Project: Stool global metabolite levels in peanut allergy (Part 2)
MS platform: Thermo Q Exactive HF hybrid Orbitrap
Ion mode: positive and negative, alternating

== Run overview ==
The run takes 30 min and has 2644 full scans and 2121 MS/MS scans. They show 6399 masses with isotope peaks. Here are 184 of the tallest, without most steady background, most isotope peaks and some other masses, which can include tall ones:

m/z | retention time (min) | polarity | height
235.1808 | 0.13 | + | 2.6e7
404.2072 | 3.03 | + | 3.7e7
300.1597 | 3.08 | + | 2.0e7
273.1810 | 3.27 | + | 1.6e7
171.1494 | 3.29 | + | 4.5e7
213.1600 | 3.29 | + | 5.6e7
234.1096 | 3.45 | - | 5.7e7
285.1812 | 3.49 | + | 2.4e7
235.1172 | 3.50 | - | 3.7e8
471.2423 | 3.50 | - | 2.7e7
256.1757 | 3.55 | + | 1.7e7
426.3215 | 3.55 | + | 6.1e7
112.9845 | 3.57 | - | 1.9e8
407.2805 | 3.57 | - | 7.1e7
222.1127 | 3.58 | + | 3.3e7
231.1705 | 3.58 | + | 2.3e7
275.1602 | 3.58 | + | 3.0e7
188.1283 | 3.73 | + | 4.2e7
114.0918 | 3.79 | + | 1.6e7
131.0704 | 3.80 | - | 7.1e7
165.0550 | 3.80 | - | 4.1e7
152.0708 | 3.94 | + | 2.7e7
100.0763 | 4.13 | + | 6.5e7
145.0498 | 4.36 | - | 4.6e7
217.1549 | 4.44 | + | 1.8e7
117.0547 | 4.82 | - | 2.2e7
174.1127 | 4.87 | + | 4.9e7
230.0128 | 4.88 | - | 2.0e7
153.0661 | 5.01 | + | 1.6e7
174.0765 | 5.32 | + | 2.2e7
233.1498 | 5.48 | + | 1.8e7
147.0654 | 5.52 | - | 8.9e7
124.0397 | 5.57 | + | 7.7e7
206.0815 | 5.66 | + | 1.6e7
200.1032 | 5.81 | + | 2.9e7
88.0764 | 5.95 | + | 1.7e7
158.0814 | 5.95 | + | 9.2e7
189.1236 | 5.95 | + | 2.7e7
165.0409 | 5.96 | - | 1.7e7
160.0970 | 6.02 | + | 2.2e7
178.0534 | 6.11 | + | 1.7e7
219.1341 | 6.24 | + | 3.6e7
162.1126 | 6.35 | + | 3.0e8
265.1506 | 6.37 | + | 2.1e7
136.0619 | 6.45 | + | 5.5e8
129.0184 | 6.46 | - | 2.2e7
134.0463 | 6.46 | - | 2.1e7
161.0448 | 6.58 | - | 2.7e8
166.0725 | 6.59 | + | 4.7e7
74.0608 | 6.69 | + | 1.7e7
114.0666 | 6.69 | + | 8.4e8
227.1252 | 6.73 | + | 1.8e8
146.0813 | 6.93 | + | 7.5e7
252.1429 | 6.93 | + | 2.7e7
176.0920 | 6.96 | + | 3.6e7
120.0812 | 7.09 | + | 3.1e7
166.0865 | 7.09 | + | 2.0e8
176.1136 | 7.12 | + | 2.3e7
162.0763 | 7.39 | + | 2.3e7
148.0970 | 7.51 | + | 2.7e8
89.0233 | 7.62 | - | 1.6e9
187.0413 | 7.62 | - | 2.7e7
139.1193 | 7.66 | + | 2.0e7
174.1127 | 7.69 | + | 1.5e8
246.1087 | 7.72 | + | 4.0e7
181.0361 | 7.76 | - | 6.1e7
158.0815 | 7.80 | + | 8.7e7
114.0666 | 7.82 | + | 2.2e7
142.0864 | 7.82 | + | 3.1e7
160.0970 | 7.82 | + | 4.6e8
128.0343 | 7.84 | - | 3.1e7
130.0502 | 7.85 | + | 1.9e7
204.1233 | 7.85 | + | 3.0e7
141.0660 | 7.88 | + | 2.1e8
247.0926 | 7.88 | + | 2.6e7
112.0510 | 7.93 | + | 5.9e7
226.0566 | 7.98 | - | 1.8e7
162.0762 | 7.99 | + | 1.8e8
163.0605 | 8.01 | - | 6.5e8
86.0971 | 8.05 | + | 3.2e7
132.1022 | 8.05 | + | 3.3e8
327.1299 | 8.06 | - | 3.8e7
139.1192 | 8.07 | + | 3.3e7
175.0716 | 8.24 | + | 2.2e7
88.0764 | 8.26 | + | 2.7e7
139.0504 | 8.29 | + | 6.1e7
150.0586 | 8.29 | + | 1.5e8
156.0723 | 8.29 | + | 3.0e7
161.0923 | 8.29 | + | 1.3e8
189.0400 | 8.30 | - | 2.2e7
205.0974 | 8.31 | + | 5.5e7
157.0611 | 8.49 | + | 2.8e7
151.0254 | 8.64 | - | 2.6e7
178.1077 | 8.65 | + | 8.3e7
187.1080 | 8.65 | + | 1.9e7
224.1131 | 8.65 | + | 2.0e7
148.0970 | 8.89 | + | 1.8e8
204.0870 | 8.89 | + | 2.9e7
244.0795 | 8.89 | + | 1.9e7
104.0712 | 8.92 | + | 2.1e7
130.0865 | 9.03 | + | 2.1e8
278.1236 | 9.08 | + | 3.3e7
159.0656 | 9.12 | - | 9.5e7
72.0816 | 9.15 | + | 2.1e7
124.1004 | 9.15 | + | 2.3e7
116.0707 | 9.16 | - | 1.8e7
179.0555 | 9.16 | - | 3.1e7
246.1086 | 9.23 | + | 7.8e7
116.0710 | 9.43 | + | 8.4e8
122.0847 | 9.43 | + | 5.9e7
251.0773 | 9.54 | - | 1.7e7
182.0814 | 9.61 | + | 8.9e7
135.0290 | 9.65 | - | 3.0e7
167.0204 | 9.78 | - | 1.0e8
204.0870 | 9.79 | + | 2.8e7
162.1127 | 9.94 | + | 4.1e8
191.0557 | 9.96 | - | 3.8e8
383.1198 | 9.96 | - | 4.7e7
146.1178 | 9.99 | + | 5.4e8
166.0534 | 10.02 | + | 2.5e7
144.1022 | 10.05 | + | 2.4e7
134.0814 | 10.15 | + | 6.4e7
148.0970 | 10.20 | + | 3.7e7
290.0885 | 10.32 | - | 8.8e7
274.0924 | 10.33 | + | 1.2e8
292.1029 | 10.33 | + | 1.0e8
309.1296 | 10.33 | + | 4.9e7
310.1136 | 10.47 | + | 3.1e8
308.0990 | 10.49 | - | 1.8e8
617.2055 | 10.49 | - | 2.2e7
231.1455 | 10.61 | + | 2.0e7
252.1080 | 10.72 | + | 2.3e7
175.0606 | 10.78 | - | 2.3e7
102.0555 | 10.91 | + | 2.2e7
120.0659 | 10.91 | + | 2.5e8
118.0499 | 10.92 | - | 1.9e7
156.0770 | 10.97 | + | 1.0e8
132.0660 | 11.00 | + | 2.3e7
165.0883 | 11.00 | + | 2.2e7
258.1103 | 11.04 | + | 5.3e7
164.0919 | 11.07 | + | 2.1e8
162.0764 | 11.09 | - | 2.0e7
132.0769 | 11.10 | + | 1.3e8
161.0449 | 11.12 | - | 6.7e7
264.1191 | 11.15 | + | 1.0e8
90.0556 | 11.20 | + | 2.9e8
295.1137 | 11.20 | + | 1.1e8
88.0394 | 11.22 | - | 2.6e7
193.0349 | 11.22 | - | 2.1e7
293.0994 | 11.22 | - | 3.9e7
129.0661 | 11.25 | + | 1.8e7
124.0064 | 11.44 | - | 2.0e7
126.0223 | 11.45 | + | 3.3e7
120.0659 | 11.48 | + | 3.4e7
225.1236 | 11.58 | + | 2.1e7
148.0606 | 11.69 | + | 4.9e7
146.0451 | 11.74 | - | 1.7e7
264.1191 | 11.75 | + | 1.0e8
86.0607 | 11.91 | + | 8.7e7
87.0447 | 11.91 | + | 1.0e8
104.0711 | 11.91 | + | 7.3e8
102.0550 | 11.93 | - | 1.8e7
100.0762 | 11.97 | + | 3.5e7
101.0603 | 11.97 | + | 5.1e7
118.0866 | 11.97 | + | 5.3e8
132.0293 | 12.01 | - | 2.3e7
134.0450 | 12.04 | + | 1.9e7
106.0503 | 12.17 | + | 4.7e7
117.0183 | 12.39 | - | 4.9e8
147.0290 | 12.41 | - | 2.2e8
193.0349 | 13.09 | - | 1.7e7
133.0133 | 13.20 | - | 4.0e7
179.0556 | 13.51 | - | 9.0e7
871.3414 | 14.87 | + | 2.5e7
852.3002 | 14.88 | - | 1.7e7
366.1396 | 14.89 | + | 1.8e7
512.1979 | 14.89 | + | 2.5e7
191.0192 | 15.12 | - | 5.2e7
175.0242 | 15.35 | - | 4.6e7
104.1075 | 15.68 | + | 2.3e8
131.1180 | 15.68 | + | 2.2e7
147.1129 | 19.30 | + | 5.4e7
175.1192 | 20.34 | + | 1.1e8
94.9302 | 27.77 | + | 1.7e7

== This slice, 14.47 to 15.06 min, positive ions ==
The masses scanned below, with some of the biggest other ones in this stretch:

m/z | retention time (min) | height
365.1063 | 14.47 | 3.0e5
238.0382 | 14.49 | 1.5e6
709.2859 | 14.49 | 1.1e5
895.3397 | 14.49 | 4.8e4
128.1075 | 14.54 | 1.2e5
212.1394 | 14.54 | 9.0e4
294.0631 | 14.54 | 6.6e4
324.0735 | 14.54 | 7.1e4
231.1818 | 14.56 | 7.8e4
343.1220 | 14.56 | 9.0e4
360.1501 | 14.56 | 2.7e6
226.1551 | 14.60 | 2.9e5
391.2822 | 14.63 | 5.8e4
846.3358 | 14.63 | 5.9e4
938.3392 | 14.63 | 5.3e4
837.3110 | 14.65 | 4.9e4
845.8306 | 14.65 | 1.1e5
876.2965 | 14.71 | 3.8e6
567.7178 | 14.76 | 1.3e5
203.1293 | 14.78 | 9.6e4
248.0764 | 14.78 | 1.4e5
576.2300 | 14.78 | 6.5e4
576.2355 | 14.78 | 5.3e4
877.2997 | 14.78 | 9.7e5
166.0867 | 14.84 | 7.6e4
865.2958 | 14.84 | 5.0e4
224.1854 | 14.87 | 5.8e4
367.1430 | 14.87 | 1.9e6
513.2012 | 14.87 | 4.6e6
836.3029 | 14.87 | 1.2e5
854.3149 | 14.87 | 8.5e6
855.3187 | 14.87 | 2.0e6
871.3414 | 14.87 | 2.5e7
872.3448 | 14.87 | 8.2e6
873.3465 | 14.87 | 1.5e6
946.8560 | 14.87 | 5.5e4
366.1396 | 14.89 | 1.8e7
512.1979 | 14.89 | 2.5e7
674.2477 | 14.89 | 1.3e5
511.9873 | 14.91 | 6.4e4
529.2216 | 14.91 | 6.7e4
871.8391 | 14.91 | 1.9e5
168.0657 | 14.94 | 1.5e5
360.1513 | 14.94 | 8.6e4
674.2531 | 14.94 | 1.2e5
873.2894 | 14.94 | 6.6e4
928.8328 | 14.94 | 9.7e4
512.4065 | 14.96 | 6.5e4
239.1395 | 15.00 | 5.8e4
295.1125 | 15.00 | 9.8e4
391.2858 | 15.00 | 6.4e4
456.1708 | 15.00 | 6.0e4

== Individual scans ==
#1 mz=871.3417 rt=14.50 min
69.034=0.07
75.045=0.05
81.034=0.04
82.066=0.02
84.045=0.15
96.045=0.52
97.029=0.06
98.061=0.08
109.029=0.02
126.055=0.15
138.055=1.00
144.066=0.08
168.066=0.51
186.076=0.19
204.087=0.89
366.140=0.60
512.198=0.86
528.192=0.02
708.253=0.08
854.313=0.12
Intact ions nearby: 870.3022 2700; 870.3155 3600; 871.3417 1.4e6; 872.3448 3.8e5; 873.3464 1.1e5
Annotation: Best ion formula, uncertain: C32H59N2O25+. Estimated probability 0.61.
Peaks: 69.034 C4H5O+ | 75.045 C3H7O2+ | 84.045 C4H6NO+ | 96.045 C5H6NO+ | 97.029 C5H5O2+ | 98.061 C5H8NO+ | 126.055 C6H8NO2+ | 138.055 C7H8NO2+ | 144.066 C6H10NO3+ | 168.066 C8H10NO3+ | 186.076 C8H12NO4+ | 204.087 C8H14NO5+ | 366.140 C14H24NO10+ | 512.198 C20H34NO14+ | 854.313 C32H56NO25+ loss of NH3
Ranked candidates for C32H55NO25 [M+NH4]+: 0.06 Lacto-N-fucopentaose-2, CC(=O)NC1C(OC2C(O)C(CO)OC(OC(C(O)CO)C(O)C(O)C=O)C2O)OC(CO)C(OC2OC(C)C(O)C(O)C2O)C1OC1OC(CO)C(O)C(O)C1O | 0.05 CC(=O)NC1C(OC2C(O)C(CO)OC(OC(C(O)CO)C(O)C(O)C=O)C2O)OC(CO)C(OC2OC(CO)C(O)C(O)C2OC2OC(C)C(O)C(O)C2O)C1O | 0.04 CC(=O)NC1C(OC2C(CO)OC(OC3C(CO)OC(O)C(O)C3O)C(O)C2O)OC(CO)C(OC2OC(CO)C(O)C(O)C2O)C1OC1OC(C)C(O)C(O)C1O | 0.04 CC(=O)NC1C(OC2C(O)C(CO)OC(OC3C(CO)OC(O)C(O)C3O)C2O)OC(CO)C(OC2OC(CO)C(O)C(O)C2OC2OC(C)C(O)C(O)C2O)C1O | 0.81 other

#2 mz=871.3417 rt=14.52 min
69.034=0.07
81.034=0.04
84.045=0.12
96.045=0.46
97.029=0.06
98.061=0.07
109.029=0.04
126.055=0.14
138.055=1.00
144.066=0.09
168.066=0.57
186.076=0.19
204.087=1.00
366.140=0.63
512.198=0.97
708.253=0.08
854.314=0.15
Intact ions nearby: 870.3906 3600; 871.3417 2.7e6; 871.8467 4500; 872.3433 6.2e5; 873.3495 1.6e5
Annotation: Best ion formula, uncertain: C32H59N2O25+. Estimated probability 0.61.
Peaks: 69.034 C4H5O+ | 81.034 C5H5O+ | 84.045 C4H6NO+ | 96.045 C5H6NO+ | 97.029 C5H5O2+ | 98.061 C5H8NO+ | 126.055 C6H8NO2+ | 138.055 C7H8NO2+ | 144.066 C6H10NO3+ | 168.066 C8H10NO3+ | 186.076 C8H12NO4+ | 204.087 C8H14NO5+ | 366.140 C14H24NO10+ | 512.198 C20H34NO14+ | 854.314 C32H56NO25+ loss of NH3
Ranked candidates for C32H55NO25 [M+NH4]+: 0.06 Lacto-N-fucopentaose-2, CC(=O)NC1C(OC2C(O)C(CO)OC(OC(C(O)CO)C(O)C(O)C=O)C2O)OC(CO)C(OC2OC(C)C(O)C(O)C2O)C1OC1OC(CO)C(O)C(O)C1O | 0.05 CC(=O)NC1C(OC2C(O)C(CO)OC(OC(C(O)CO)C(O)C(O)C=O)C2O)OC(CO)C(OC2OC(CO)C(O)C(O)C2OC2OC(C)C(O)C(O)C2O)C1O | 0.04 CC(=O)NC1C(OC2C(CO)OC(OC3C(CO)OC(O)C(O)C3O)C(O)C2O)OC(CO)C(OC2OC(CO)C(O)C(O)C2O)C1OC1OC(C)C(O)C(O)C1O | 0.04 CC(=O)NC1C(OC2C(O)C(CO)OC(OC3C(CO)OC(O)C(O)C3O)C2O)OC(CO)C(OC2OC(CO)C(O)C(O)C2OC2OC(C)C(O)C(O)C2O)C1O | 0.81 other

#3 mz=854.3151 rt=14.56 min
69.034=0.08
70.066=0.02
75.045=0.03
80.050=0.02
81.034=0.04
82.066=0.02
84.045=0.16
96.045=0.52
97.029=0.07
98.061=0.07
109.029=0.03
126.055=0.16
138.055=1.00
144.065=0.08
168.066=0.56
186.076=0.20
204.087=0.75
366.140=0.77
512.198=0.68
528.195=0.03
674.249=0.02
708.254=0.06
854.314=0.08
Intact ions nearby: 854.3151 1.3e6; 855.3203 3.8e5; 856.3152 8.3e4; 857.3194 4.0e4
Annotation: Elutes with scan 1, which has this ion among its fragments, so it may be a piece broken off in the ion source. Going by this scan only: Ion C32H56NO25+, likely [M+H]+ of C32H55NO25; structure open. Estimated probability 0.93. Likely class: Organooxygen compounds.
Peaks: 69.034 C4H5O+ | 81.034 C5H5O+ | 84.045 C4H6NO+ | 96.045 C5H6NO+ | 97.029 C5H5O2+ | 98.061 C5H8NO+ | 126.055 C6H8NO2+ | 138.055 C7H8NO2+ | 144.065 C6H10NO3+ | 168.066 C8H10NO3+ | 186.076 C8H12NO4+ | 204.087 C8H14NO5+ | 366.140 C14H24NO10+ | 512.198 C20H34NO14+ | 854.314 precursor
Ranked candidates for C32H55NO25 [M+H]+: 0.05 CC(=O)NC1C(OC2C(O)C(CO)OC(OC3C(CO)OC(O)C(O)C3O)C2O)OC(CO)C(OC2OC(C)C(O)C(O)C2O)C1OC1OC(CO)C(O)C(O)C1O | 0.05 Glycan LNFP III, CC(=O)NC1C(OC2C(O)C(CO)OC(OC3C(CO)OC(O)C(O)C3O)C2O)OC(CO)C(OC2OC(CO)C(O)C(O)C2O)C1OC1OC(C)C(O)C(O)C1O | 0.04 CC(=O)NC1C(OC2C(CO)OC(OC3C(CO)OC(O)C(O)C3O)C(O)C2O)OC(CO)C(OC2OC(CO)C(O)C(O)C2O)C1OC1OC(C)C(O)C(O)C1O | 0.04 Lacto-N-fucopentaose-2, CC(=O)NC1C(OC2C(O)C(CO)OC(OC(C(O)CO)C(O)C(O)C=O)C2O)OC(CO)C(OC2OC(C)C(O)C(O)C2O)C1OC1OC(CO)C(O)C(O)C1O | 0.82 other

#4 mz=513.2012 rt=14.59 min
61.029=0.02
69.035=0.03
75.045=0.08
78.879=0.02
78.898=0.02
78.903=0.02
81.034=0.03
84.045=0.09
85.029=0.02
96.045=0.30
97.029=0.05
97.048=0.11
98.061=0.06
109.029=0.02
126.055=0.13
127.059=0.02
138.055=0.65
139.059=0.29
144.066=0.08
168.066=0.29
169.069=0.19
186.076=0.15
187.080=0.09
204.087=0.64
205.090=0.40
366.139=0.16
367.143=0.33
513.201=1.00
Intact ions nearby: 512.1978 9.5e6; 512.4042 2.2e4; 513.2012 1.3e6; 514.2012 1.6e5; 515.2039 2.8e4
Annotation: [M+H-H2O]+ of C20H35NO15; a weak lead is globo-H, CC(=O)NC1C(O)OC(CO)C(O)C1OC1OC(CO)C(O)C(O)C1OC1OC(C)C(O)C(O)C1O or something close to it. Estimated probability 0.51. Likely class: Organooxygen compounds. The selected precursor is its M+1 isotope peak.

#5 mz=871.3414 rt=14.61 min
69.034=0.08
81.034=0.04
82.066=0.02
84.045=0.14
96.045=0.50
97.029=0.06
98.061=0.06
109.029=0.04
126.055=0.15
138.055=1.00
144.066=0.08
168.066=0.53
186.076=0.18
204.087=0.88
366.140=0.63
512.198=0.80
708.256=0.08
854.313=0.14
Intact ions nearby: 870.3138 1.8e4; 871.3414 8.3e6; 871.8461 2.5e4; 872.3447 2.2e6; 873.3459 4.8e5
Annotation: Appears at about the same time as scan 3, and the two masses fit one molecule, C32H55NO25, as [M+H]+ there and [M+NH4]+ here. The ion is then C32H59N2O25+.
Peaks: 69.034 C4H5O+ | 84.045 C4H6NO+ | 96.045 C5H6NO+ | 97.029 C5H5O2+ | 98.061 C5H8NO+ | 126.055 C6H8NO2+ | 138.055 C7H8NO2+ | 144.066 C6H10NO3+ | 168.066 C8H10NO3+ | 186.076 C8H12NO4+ | 204.087 C8H14NO5+ | 366.140 C14H24NO10+ | 512.198 C20H34NO14+ | 708.256 C26H46NO21+ | 854.313 C32H56NO25+ loss of NH3
Ranked candidates for C32H55NO25 [M+NH4]+: 0.06 Lacto-N-fucopentaose-2, CC(=O)NC1C(OC2C(O)C(CO)OC(OC(C(O)CO)C(O)C(O)C=O)C2O)OC(CO)C(OC2OC(C)C(O)C(O)C2O)C1OC1OC(CO)C(O)C(O)C1O | 0.05 CC(=O)NC1C(OC2C(O)C(CO)OC(OC(C(O)CO)C(O)C(O)C=O)C2O)OC(CO)C(OC2OC(CO)C(O)C(O)C2OC2OC(C)C(O)C(O)C2O)C1O | 0.04 CC(=O)NC1C(OC2C(CO)OC(OC3C(CO)OC(O)C(O)C3O)C(O)C2O)OC(CO)C(OC2OC(CO)C(O)C(O)C2O)C1OC1OC(C)C(O)C(O)C1O | 0.04 CC(=O)NC1C(OC2C(O)C(CO)OC(OC3C(CO)OC(O)C(O)C3O)C2O)OC(CO)C(OC2OC(CO)C(O)C(O)C2OC2OC(C)C(O)C(O)C2O)C1O | 0.81 other

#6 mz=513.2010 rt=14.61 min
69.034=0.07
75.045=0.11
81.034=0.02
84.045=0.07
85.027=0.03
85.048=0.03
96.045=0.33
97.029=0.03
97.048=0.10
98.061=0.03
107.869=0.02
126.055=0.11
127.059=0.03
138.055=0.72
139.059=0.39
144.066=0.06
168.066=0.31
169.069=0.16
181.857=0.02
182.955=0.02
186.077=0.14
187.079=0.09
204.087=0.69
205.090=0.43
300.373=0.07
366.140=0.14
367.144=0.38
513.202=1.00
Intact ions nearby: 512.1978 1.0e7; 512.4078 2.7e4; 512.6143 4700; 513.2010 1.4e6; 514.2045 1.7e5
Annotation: [M+H-H2O]+ of C20H35NO15; a weak lead is globo-H, CC(=O)NC1C(O)OC(CO)C(O)C1OC1OC(CO)C(O)C(O)C1OC1OC(C)C(O)C(O)C1O or something close to it. Estimated probability 0.51. Likely class: Organooxygen compounds. The selected precursor is its M+1 isotope peak.

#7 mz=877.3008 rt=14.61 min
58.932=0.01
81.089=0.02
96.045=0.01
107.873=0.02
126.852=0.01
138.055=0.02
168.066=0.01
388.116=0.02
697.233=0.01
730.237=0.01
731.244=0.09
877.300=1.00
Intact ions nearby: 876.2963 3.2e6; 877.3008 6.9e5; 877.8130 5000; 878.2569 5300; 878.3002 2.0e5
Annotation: [M+Na]+ of C32H55NO25; a weak lead is CC(=O)NC1C(OC2C(CO)OC(O)C(O)C2O)OC(CO)C(O)C1OC1OC(CO)C(OC2OC(C)C(O)C(O)C2O)C(OC2OC(CO)C(O)C(O)C2O)C1O or something close to it. Estimated probability 0.52. Likely class: Organooxygen compounds. The selected precursor is its M+1 isotope peak.

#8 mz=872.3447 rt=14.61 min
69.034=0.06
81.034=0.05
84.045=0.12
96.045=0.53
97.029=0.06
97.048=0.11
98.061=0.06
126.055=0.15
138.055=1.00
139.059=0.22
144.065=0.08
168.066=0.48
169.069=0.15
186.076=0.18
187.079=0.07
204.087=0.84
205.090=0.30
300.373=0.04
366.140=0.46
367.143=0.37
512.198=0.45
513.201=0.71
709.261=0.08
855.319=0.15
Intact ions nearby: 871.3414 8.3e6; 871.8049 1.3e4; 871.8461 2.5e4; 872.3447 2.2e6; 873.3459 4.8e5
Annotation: Losses from the precursor: NH3 to 855.319. Low-mass fragments fit 144.065 C6H10NO3+, 98.061 C5H8NO+, 97.029 C5H5O2+, 96.045 C5H6NO+, 84.045 C4H6NO+, 81.034 C5H5O+, 69.034 C4H5O+. No formula scored well. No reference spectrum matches.

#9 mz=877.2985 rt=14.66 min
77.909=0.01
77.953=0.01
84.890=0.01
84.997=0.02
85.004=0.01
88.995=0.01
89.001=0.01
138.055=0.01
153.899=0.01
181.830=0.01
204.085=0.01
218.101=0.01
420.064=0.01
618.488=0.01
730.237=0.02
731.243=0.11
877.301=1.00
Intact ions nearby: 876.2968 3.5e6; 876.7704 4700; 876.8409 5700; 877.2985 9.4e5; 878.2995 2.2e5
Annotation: [M+Na]+ of C32H55NO25; a weak lead is CC(=O)NC1C(OC2C(CO)OC(O)C(O)C2O)OC(CO)C(O)C1OC1OC(CO)C(OC2OC(C)C(O)C(O)C2O)C(OC2OC(CO)C(O)C(O)C2O)C1O or something close to it. Estimated probability 0.52. Likely class: Organooxygen compounds. The selected precursor is its M+1 isotope peak.

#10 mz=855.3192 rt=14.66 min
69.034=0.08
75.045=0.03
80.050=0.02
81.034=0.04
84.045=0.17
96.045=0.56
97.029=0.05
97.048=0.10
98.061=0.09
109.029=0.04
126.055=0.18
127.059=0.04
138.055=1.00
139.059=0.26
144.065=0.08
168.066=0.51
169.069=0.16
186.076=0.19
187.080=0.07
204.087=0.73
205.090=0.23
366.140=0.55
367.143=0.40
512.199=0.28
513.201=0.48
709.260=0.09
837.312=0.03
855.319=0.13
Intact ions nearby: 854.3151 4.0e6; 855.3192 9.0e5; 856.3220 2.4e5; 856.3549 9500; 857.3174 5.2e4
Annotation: Low-mass fragments fit 144.065 C6H10NO3+, 126.055 C6H8NO2+, 98.061 C5H8NO+, 97.029 C5H5O2+, 96.045 C5H6NO+, 84.045 C4H6NO+, 69.034 C4H5O+. No formula scored well. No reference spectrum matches.

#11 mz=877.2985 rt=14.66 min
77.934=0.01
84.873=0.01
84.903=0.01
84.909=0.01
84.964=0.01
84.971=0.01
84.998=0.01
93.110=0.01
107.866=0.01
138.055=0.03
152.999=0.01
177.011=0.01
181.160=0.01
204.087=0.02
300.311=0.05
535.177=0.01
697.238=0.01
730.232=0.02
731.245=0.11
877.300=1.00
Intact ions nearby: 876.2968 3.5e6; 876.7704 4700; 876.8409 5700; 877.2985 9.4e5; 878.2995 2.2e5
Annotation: [M+Na]+ of C32H55NO25; a weak lead is CC(=O)NC1C(OC2C(CO)OC(O)C(O)C2O)OC(CO)C(O)C1OC1OC(CO)C(OC2OC(C)C(O)C(O)C2O)C(OC2OC(CO)C(O)C(O)C2O)C1O or something close to it. Estimated probability 0.52. Likely class: Organooxygen compounds. The selected precursor is its M+1 isotope peak.

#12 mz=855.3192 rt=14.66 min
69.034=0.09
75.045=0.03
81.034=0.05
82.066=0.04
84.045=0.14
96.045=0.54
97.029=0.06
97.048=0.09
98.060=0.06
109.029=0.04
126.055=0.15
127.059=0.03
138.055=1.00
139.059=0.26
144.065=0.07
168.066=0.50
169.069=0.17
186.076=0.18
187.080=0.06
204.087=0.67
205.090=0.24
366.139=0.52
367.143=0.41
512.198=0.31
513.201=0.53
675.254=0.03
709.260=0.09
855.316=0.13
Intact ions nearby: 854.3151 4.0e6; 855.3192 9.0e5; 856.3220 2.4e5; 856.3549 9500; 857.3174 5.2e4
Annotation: Low-mass fragments fit 144.065 C6H10NO3+, 98.060 C5H8NO+, 97.029 C5H5O2+, 96.045 C5H6NO+, 84.045 C4H6NO+, 69.034 C4H5O+. No formula scored well. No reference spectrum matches.

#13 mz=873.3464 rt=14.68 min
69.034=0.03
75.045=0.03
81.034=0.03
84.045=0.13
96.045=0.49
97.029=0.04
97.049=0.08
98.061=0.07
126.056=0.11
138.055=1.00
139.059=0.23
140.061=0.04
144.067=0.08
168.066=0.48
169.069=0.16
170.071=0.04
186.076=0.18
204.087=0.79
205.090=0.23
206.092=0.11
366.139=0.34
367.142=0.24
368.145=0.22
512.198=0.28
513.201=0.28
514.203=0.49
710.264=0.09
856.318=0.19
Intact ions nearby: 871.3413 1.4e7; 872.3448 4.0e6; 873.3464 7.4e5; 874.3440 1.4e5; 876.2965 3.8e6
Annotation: Ion C34H57N4O22+, likely [M+H]+ of C34H56N4O22; structure open. Estimated probability 0.76.
Peaks: 84.045 C4H6NO+ | 96.045 C5H6NO+ | 97.029 C5H5O2+ | 98.061 C5H8NO+ | 126.056 C6H8NO2+ | 138.055 C7H8NO2+ | 144.067 C6H10NO3+ | 168.066 C8H10NO3+ | 186.076 C8H12NO4+ | 204.087 C8H14NO5+ | 366.139 C14H24NO10+ | 367.142 C19H19N4O4+ | 512.198 C20H34NO14+ | 513.201 C17H37O17+ | 514.203 C22H32N3O11+ | 856.318 C34H54N3O22+ loss of NH3

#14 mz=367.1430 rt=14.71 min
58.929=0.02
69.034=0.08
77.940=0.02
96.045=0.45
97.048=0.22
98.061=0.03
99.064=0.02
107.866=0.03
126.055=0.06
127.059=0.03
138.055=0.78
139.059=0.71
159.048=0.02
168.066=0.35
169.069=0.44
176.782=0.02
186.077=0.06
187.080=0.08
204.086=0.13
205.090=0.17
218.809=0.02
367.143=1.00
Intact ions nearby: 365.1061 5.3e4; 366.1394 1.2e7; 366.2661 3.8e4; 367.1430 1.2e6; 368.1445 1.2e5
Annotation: Appears at about the same time as scan 13, whose fragments include this mass, so it may be a piece formed before the scan. Going by this scan only: [M+H-H2O]+ of C14H25NO11; a weak lead is Gal.beta.1-4GlcNAc, CC(=O)NC1C(O)OC(CO)C(OC2OC(CO)C(O)C(O)C2O)C1O or something close to it. Estimated probability 0.59. Likely class: Organooxygen compounds. The selected precursor is its M+1 isotope peak.

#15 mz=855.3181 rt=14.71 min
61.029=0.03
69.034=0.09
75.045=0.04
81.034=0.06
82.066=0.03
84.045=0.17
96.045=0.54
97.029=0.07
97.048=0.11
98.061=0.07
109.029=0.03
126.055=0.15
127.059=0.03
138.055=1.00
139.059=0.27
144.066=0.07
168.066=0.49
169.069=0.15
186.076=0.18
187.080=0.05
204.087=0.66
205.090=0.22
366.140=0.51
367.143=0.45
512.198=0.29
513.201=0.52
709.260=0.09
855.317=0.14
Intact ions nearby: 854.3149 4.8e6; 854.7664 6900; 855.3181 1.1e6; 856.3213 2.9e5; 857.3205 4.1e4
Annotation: [M+H]+ of C32H55NO25; a weak lead is CC(=O)NC1C(OC2C(O)C(CO)OC(OC3C(CO)OC(OC4OC(C)C(O)C(O)C4O)C(O)C3O)C2O)OC(CO)C(O)C1OC1OC(CO)C(O)C(O)C1O or something close to it. Estimated probability 0.52. Likely class: Organooxygen compounds. The selected precursor is its M+1 isotope peak.

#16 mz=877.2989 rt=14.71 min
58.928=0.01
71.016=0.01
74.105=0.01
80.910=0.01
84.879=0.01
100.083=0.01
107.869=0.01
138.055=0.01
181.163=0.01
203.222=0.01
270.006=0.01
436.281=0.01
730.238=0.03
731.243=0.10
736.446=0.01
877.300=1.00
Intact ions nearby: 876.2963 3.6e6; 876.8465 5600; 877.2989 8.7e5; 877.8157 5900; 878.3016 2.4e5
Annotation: [M+Na]+ of C32H55NO25; a weak lead is CC(=O)NC1C(OC2C(CO)OC(O)C(O)C2O)OC(CO)C(O)C1OC1OC(CO)C(OC2OC(C)C(O)C(O)C2O)C(OC2OC(CO)C(O)C(O)C2O)C1O or something close to it. Estimated probability 0.52. Likely class: Organooxygen compounds. The selected precursor is its M+1 isotope peak.

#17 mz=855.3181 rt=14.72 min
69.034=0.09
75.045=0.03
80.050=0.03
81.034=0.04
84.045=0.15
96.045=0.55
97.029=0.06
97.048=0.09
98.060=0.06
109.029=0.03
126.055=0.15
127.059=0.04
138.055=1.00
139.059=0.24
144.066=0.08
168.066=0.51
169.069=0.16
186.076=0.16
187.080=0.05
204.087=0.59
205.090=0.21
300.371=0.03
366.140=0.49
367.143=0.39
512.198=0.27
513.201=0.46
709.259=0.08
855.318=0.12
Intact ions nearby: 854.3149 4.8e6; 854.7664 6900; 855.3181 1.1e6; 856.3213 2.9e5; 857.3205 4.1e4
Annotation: [M+H]+ of C32H55NO25; a weak lead is CC(=O)NC1C(OC2C(O)C(CO)OC(OC3C(CO)OC(OC4OC(C)C(O)C(O)C4O)C(O)C3O)C2O)OC(CO)C(O)C1OC1OC(CO)C(O)C(O)C1O or something close to it. Estimated probability 0.52. Likely class: Organooxygen compounds. The selected precursor is its M+1 isotope peak.

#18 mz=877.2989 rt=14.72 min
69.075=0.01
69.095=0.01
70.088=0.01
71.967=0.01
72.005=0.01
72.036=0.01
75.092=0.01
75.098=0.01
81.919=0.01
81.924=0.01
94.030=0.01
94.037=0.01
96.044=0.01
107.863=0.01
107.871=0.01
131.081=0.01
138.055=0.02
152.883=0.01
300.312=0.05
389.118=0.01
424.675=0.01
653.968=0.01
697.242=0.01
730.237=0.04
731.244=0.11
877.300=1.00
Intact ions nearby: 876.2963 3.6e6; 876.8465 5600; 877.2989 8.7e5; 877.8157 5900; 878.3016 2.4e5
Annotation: [M+Na]+ of C32H55NO25; a weak lead is CC(=O)NC1C(OC2C(CO)OC(O)C(O)C2O)OC(CO)C(O)C1OC1OC(CO)C(OC2OC(C)C(O)C(O)C2O)C(OC2OC(CO)C(O)C(O)C2O)C1O or something close to it. Estimated probability 0.52. Likely class: Organooxygen compounds. The selected precursor is its M+1 isotope peak.

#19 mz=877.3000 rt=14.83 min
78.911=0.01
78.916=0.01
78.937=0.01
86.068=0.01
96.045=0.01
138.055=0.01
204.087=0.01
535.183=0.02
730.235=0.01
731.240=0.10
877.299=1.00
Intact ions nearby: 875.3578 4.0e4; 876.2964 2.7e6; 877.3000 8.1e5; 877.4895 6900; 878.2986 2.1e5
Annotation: [M+Na]+ of C32H55NO25; a weak lead is CC(=O)NC1C(OC2C(CO)OC(O)C(O)C2O)OC(CO)C(O)C1OC1OC(CO)C(OC2OC(C)C(O)C(O)C2O)C(OC2OC(CO)C(O)C(O)C2O)C1O or something close to it. Estimated probability 0.51. Likely class: Organooxygen compounds. The selected precursor is its M+1 isotope peak.

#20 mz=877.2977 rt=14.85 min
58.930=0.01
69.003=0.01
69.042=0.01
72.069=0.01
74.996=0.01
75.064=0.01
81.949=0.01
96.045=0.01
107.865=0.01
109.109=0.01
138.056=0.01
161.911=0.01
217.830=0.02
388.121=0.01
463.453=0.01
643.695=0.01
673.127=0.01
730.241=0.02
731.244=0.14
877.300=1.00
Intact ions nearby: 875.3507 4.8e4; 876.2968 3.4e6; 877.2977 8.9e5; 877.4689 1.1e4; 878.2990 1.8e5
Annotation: [M+Na]+ of C32H55NO25; a weak lead is CC(=O)NC1C(OC2C(CO)OC(O)C(O)C2O)OC(CO)C(O)C1OC1OC(CO)C(OC2OC(C)C(O)C(O)C2O)C(OC2OC(CO)C(O)C(O)C2O)C1O or something close to it. Estimated probability 0.52. Likely class: Organooxygen compounds. The selected precursor is its M+1 isotope peak.

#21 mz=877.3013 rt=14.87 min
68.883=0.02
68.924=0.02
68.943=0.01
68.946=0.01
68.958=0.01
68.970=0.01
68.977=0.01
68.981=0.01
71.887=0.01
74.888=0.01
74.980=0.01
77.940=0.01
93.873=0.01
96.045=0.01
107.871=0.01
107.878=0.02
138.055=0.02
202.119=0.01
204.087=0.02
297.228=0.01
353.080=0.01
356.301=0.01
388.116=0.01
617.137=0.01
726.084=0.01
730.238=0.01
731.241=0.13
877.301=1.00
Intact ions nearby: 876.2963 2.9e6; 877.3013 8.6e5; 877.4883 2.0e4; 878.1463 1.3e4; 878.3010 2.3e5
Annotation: [M+Na]+ of C32H55NO25; a weak lead is CC(=O)NC1C(OC2C(CO)OC(O)C(O)C2O)OC(CO)C(O)C1OC1OC(CO)C(OC2OC(C)C(O)C(O)C2O)C(OC2OC(CO)C(O)C(O)C2O)C1O or something close to it. Estimated probability 0.52. Likely class: Organooxygen compounds. The selected precursor is its M+1 isotope peak.

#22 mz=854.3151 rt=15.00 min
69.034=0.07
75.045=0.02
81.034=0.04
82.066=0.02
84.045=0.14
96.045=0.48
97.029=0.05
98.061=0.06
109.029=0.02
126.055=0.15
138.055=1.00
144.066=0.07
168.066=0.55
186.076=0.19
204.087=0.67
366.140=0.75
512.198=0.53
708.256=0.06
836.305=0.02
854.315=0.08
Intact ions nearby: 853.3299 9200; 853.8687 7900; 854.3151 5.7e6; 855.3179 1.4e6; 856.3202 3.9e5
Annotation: This mass peaks at the same time as that of scan 1, which has this ion among its fragments, so it may be a piece broken off in the ion source. Going by this scan only: Ion C32H56NO25+, likely [M+H]+ of C32H55NO25; structure open. Estimated probability 0.93. Likely class: Organooxygen compounds.
Peaks: 69.034 C4H5O+ | 84.045 C4H6NO+ | 96.045 C5H6NO+ | 97.029 C5H5O2+ | 98.061 C5H8NO+ | 126.055 C6H8NO2+ | 138.055 C7H8NO2+ | 144.066 C6H10NO3+ | 168.066 C8H10NO3+ | 186.076 C8H12NO4+ | 204.087 C8H14NO5+ | 366.140 C14H24NO10+ | 512.198 C20H34NO14+ | 708.256 C26H46NO21+ | 854.315 precursor
Ranked candidates for C32H55NO25 [M+H]+: 0.05 CC(=O)NC1C(OC2C(O)C(CO)OC(OC3C(CO)OC(O)C(O)C3O)C2O)OC(CO)C(OC2OC(C)C(O)C(O)C2O)C1OC1OC(CO)C(O)C(O)C1O | 0.05 Glycan LNFP III, CC(=O)NC1C(OC2C(O)C(CO)OC(OC3C(CO)OC(O)C(O)C3O)C2O)OC(CO)C(OC2OC(CO)C(O)C(O)C2O)C1OC1OC(C)C(O)C(O)C1O | 0.04 CC(=O)NC1C(OC2C(CO)OC(OC3C(CO)OC(O)C(O)C3O)C(O)C2O)OC(CO)C(OC2OC(CO)C(O)C(O)C2O)C1OC1OC(C)C(O)C(O)C1O | 0.04 Lacto-N-fucopentaose-2, CC(=O)NC1C(OC2C(O)C(CO)OC(OC(C(O)CO)C(O)C(O)C=O)C2O)OC(CO)C(OC2OC(C)C(O)C(O)C2O)C1OC1OC(CO)C(O)C(O)C1O | 0.82 other

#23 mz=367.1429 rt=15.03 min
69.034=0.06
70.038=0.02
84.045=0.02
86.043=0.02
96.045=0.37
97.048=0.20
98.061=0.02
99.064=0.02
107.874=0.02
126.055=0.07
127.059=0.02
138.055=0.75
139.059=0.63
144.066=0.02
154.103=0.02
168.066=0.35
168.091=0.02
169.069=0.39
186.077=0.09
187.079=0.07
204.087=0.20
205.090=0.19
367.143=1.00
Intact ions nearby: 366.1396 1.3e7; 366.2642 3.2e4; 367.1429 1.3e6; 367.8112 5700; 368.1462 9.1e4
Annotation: This mass peaks at the same time as that of scan 13, which has this ion among its fragments, so it may be a piece broken off in the ion source. From this scan alone: [M+H-H2O]+ of C14H25NO11; a weak lead is Gal.beta.1-4GlcNAc, CC(=O)NC1C(O)OC(CO)C(OC2OC(CO)C(O)C(O)C2O)C1O or something close to it. Estimated probability 0.57. Likely class: Organooxygen compounds. The selected precursor is its M+1 isotope peak.

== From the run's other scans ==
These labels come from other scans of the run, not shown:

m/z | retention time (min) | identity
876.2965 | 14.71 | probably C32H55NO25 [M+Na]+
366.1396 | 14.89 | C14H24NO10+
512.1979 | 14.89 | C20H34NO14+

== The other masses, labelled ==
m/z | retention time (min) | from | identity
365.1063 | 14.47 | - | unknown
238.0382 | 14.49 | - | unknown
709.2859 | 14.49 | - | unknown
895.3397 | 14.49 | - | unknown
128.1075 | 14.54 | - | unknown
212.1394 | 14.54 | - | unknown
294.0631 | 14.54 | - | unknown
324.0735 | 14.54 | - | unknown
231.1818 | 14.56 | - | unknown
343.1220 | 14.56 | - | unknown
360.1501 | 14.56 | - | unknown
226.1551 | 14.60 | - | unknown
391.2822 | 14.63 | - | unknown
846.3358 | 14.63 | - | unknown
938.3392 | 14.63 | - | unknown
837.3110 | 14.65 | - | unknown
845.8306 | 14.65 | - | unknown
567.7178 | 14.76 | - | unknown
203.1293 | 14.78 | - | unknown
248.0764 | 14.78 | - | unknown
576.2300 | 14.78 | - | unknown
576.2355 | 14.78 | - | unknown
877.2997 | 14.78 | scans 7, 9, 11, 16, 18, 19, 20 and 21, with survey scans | probably an isotope peak of 876.2965
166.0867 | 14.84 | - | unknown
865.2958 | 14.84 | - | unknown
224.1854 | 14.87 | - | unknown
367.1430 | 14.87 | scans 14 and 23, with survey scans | probably an isotope peak of 366.1396
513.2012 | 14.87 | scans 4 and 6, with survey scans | probably an isotope peak of 512.1979
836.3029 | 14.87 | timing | probably [M+H-H2O]+ of the molecule that gives 854.3149 (C32H55NO25)
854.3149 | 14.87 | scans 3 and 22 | probably C32H55NO25 [M+H]+
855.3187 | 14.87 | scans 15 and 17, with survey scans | probably an isotope peak of 854.3149
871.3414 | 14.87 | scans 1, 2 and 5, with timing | probably [M+NH4]+ of the molecule that gives 854.3149 (C32H55NO25)
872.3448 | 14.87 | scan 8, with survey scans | probably an isotope peak of 871.3414
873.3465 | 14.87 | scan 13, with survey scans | probably an isotope peak of 871.3414, and not the ion that its scan alone suggests
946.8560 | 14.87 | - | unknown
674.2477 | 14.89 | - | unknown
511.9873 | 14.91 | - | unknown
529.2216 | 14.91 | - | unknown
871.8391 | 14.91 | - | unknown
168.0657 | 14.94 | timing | probably an in-source fragment of the molecule that gives 854.3149 (C32H55NO25)
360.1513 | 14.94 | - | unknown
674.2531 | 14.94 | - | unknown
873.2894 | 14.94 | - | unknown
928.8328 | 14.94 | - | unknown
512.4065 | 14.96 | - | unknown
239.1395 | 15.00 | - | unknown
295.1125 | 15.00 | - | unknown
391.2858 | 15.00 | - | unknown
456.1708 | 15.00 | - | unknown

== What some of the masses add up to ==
- At 14.87 min, 4 masses probably come from one molecule, C32H55NO25: 854.3149 [M+H]+, 871.3414 [M+NH4]+, 836.3029 [M+H-H2O]+ and 168.0657 fragment.